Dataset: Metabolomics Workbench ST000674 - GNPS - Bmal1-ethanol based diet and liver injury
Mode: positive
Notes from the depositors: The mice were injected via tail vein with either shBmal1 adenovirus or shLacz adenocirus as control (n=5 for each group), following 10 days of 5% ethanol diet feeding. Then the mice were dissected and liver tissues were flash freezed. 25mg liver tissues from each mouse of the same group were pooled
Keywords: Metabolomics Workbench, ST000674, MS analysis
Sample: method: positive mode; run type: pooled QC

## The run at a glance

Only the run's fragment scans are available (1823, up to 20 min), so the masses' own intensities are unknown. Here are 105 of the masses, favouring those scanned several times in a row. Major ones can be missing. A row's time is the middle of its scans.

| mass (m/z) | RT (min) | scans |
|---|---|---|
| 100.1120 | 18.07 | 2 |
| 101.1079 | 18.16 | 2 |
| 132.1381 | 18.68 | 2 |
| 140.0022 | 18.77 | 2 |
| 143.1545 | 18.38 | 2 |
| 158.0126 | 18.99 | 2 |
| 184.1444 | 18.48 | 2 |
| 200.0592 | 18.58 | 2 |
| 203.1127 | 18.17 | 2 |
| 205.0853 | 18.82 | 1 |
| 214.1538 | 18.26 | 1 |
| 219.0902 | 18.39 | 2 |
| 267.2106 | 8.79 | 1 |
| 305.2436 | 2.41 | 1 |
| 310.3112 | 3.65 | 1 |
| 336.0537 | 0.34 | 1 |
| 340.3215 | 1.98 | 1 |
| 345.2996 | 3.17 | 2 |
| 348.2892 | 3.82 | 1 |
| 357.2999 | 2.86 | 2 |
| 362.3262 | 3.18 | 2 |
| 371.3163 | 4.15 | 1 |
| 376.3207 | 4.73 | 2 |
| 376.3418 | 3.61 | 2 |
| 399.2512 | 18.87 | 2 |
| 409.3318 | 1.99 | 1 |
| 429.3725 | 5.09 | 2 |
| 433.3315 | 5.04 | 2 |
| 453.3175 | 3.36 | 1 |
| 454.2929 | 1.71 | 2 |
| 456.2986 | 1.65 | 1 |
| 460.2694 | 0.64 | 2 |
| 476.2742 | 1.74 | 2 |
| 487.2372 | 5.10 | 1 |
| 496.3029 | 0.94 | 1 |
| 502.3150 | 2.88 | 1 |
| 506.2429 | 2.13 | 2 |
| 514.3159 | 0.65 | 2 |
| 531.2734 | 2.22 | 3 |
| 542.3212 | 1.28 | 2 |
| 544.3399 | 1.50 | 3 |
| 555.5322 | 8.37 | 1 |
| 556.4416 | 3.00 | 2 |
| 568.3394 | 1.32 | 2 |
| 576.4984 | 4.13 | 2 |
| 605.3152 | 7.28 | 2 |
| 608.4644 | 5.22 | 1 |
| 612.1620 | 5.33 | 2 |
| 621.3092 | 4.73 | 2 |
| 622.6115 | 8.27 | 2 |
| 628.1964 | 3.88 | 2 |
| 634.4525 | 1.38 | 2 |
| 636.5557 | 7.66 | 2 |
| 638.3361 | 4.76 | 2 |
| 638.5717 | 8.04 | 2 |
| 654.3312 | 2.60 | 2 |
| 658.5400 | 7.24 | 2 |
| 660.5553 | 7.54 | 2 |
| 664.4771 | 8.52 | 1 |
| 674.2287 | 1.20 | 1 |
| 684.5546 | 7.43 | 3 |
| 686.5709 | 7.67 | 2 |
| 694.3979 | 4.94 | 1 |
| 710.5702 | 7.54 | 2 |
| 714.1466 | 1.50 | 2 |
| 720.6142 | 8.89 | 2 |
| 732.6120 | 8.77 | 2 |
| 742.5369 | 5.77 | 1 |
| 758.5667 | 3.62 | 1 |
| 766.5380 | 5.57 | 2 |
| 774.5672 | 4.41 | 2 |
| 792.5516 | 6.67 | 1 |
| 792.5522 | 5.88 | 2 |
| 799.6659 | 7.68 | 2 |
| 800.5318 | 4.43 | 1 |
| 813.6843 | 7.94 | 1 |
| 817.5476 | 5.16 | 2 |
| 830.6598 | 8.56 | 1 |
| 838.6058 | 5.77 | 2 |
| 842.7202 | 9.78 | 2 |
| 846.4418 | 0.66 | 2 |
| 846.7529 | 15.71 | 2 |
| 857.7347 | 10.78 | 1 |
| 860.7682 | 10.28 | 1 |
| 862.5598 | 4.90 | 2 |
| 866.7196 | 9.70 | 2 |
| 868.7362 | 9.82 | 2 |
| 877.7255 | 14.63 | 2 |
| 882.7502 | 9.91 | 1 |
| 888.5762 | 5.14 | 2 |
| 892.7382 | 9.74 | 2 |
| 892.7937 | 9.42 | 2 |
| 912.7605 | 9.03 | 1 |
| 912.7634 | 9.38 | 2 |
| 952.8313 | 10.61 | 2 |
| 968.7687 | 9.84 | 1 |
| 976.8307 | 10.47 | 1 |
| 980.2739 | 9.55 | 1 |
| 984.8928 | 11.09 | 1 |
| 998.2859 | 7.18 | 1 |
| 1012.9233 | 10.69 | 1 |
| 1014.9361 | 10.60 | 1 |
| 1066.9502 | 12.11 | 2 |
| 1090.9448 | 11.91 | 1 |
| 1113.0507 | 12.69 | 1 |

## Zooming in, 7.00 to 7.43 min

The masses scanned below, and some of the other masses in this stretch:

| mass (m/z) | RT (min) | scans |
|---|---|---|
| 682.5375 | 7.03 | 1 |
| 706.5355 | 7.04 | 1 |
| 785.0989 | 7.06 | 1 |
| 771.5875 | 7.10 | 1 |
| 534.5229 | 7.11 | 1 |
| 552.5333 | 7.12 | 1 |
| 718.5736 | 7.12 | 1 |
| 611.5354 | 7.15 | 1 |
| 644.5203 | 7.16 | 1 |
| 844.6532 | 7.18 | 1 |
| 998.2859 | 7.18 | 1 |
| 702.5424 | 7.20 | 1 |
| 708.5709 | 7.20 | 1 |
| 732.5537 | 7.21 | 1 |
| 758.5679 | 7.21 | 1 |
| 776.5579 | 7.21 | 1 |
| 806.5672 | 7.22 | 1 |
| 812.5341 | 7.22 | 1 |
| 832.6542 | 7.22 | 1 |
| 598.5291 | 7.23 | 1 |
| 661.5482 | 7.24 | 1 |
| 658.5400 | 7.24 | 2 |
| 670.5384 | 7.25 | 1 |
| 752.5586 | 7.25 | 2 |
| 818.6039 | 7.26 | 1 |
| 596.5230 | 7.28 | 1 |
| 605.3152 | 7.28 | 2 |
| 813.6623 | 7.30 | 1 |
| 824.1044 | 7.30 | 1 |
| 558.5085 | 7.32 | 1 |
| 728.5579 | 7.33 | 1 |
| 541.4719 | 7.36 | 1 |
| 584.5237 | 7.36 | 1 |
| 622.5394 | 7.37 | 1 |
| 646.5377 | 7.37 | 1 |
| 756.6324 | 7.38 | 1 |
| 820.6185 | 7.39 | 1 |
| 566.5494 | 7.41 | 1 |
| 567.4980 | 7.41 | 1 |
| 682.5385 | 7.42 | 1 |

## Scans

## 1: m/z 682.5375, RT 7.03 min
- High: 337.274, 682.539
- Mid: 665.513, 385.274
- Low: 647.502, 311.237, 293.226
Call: Fragments: 665.513 C43H69O5+, 385.274 C25H37O3+, 337.274 C21H37O3+. Lipid: DG 18:2_22:6 (C43H68O5, [M+NH4]+). Chain lengths come from the fragments; sn-positions and double-bond positions are open.

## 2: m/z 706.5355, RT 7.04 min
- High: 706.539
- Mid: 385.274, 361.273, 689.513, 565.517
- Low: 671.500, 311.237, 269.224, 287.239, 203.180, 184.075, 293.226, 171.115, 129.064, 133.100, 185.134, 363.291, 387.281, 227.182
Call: Assigned ions: 689.513 C45H69O5+, 671.500 C45H67O4+, 385.274 C25H37O3+, 361.273 C23H37O3+, 311.237 C22H31O+, 287.239 C20H31O+. The ion is C45H72NO5+. (p = 0.99)

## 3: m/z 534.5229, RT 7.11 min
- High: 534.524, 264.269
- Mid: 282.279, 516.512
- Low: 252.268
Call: The ion is C35H68NO2+. (p = 1.00)

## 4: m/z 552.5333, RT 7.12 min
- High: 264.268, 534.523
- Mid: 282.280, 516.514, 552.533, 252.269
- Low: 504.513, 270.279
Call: Peaks explained: 534.523 C35H68NO2+, 516.514 C35H66NO+, 282.280 C18H36NO+, 264.268 C18H34N+. Fragments are those of a ceramide. Mass fits Cer 18:1;O2/17:0, C35H69NO3, as [M+H]+.

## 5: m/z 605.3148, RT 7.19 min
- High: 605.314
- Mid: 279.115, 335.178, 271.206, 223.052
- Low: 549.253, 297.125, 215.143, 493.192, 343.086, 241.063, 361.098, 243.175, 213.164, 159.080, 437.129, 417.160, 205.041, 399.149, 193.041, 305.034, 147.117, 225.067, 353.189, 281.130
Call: [M+H]+ of C33H50O6P2. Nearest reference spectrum Bis (2,4-di-tert-butylphenyl) pentaerythritol diphosphite, CC(C)(C)c1ccc(OP2OCC3(CO2)COP(Oc2ccc(C(C)(C)C)cc2C(C)(C)C)OC3)c(C(C)(C)C)c1; the fit is partial, so an isomer is as likely.

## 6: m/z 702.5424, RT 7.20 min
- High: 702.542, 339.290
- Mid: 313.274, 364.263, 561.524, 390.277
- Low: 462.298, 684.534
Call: Fragments: 561.524 C37H69O3+, 390.277 C20H41NO4P+, 339.290 C21H39O3+, 313.274 C19H37O3+. Likely formula C39H76NO7P ([M+H]+, ion C39H77NO7P+). (p = 1.00)

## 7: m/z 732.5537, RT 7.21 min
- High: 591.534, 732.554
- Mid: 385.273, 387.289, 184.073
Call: The ion is C40H79NO8P+. (p = 0.94)

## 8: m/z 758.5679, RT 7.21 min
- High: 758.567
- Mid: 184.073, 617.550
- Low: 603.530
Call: Ion formula probably C42H81NO8P+. This spectrum alone may not be enough to confirm it. (p = 0.61)

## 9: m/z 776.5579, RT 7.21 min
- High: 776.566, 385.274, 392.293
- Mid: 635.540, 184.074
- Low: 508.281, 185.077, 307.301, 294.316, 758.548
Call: Formula only (level 4): ion C45H79NO7P+; adduct uncertain.

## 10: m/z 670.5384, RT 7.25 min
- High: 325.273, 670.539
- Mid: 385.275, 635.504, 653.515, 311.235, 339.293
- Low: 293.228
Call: Level 3: DG 17:1_22:6 | C42H68O5 | [M+NH4]+.

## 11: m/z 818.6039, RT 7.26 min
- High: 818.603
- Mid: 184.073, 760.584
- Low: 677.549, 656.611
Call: [M+H]+ of PC O-40:7, C48H84NO7P (rule-based lipid annotation). Sum composition; the individual chains are not resolved.

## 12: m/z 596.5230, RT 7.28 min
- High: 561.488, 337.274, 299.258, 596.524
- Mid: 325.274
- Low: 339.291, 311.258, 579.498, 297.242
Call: [M+NH4]+ of DG 15:0_18:2, C36H66O5 (rule-based lipid annotation). Chain lengths come from the fragments; sn-positions and double-bond positions are open.

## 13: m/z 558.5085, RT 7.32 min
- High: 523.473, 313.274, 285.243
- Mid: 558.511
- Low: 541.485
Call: Fragment formulas: 541.485 C33H65O5+, 523.473 C33H63O4+, 313.274 C19H37O3+, 285.243 C17H33O3+. Lipid: DG 14:0_16:0 (C33H64O5, [M+NH4]+).

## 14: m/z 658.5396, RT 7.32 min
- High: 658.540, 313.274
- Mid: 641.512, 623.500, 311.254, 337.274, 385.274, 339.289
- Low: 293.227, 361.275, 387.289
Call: Fragment formulas: 641.512 C41H69O5+, 313.274 C19H37O3+. [M+NH4]+ of DG 16:0_22:6, C41H68O5 (rule-based lipid annotation). Chain lengths come from the fragments; sn-positions and double-bond positions are open.

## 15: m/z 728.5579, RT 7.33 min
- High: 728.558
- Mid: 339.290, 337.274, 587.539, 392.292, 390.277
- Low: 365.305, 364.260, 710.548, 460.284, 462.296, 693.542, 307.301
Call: Likely formula C41H78NO7P ([M+H]+, ion C41H79NO7P+). (p = 0.99)

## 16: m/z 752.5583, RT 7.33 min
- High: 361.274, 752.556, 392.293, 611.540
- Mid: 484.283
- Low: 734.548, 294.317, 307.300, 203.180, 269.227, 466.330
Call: Lipid PE O-38:5 (C43H78NO7P, [M+H]+); chains and positions are not fixed. (p = 0.99)

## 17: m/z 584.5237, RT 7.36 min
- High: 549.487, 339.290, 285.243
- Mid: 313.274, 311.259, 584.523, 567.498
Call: Level 3: DG 32:1 | C35H66O5 | [M+NH4]+. Only the total of carbons and double bonds is known.

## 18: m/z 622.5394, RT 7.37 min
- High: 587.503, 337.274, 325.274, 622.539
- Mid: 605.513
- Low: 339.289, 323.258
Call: The fragments point to diacylglycerol: DG 17:1_18:2, C38H68O5, [M+NH4]+. Chain lengths come from the fragments; sn-positions and double-bond positions are open.

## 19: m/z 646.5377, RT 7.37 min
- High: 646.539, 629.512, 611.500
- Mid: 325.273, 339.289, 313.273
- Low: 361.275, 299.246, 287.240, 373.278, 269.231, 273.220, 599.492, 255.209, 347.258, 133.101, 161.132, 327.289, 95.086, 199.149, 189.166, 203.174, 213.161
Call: diacylglycerol; DG 37:5; C40H68O5; [M+NH4]+. Only the total of carbons and double bonds is known.

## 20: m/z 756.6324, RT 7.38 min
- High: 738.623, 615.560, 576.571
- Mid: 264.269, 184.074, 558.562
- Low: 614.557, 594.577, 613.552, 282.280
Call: [M+H]+ of HexCer 18:1;O2/20:0, C44H85NO8 (rule-based lipid annotation).

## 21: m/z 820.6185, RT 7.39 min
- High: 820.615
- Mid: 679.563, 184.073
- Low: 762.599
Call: [M+H]+ of PC O-40:6, C48H86NO7P (rule-based lipid annotation).

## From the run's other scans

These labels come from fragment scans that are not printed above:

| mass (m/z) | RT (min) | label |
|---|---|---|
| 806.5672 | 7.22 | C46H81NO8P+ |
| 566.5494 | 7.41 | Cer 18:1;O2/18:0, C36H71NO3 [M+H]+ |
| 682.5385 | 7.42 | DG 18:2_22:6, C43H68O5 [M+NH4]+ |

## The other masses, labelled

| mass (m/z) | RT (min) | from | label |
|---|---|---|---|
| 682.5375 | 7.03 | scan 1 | DG 18:2_22:6, C43H68O5 [M+NH4]+ |
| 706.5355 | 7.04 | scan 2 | C45H72NO5+ |
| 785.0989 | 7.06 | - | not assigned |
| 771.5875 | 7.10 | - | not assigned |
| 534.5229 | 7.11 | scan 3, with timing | probably [M+H-H2O]+ of the molecule that gives 552.5333 (Cer 18:1;O2/17:0) |
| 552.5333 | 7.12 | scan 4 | Cer 18:1;O2/17:0, C35H69NO3 [M+H]+ |
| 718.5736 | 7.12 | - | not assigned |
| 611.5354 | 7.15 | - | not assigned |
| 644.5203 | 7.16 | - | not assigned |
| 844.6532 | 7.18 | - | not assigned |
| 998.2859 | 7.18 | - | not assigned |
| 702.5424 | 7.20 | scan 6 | probably C39H76NO7P [M+H]+ |
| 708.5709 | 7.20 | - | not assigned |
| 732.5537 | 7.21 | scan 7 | C40H79NO8P+ |
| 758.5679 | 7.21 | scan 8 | tentatively C42H81NO8P+ |
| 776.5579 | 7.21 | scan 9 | C45H79NO7P+ |
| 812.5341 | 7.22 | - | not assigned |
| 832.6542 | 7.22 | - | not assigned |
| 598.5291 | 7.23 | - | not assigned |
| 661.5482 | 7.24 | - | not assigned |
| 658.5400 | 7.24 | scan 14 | DG 16:0_22:6, C41H68O5 [M+NH4]+ |
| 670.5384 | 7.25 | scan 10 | DG 17:1_22:6, C42H68O5 [M+NH4]+ |
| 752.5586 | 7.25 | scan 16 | PE O-38:5, C43H78NO7P [M+H]+ |
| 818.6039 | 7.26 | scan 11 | PC O-40:7, C48H84NO7P [M+H]+ |
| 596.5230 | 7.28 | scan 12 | DG 15:0_18:2, C36H66O5 [M+NH4]+ |
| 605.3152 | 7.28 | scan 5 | tentatively Bis (2,4-di-tert-butylphenyl) pentaerythritol diphosphite or an isomer, C33H50O6P2 [M+H]+, usually a lab contaminant |
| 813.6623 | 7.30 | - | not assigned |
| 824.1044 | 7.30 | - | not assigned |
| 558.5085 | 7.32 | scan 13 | DG 14:0_16:0, C33H64O5 [M+NH4]+ |
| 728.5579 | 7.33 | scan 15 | probably C41H78NO7P [M+H]+ |
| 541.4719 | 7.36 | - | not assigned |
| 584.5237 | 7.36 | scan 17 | DG 32:1, C35H66O5 [M+NH4]+ |
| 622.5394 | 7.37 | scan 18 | DG 17:1_18:2, C38H68O5 [M+NH4]+ |
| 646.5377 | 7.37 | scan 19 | DG 37:5, C40H68O5 [M+NH4]+ |
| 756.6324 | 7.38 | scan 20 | HexCer 18:1;O2/20:0, C44H85NO8 [M+H]+ |
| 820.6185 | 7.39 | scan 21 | PC O-40:6, C48H86NO7P [M+H]+ |
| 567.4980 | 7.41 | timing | probably [M+H]+ of the molecule that gives 584.5237 (DG 32:1) |

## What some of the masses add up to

- At 7.12 min, 2 masses probably come from one molecule, Cer 18:1;O2/17:0 (C35H69NO3): 552.5333 [M+H]+ and 534.5229 [M+H-H2O]+.
- At 7.36 min, 2 masses probably come from one molecule, DG 32:1 (C35H66O5): 584.5237 [M+NH4]+ and 567.4980 [M+H]+.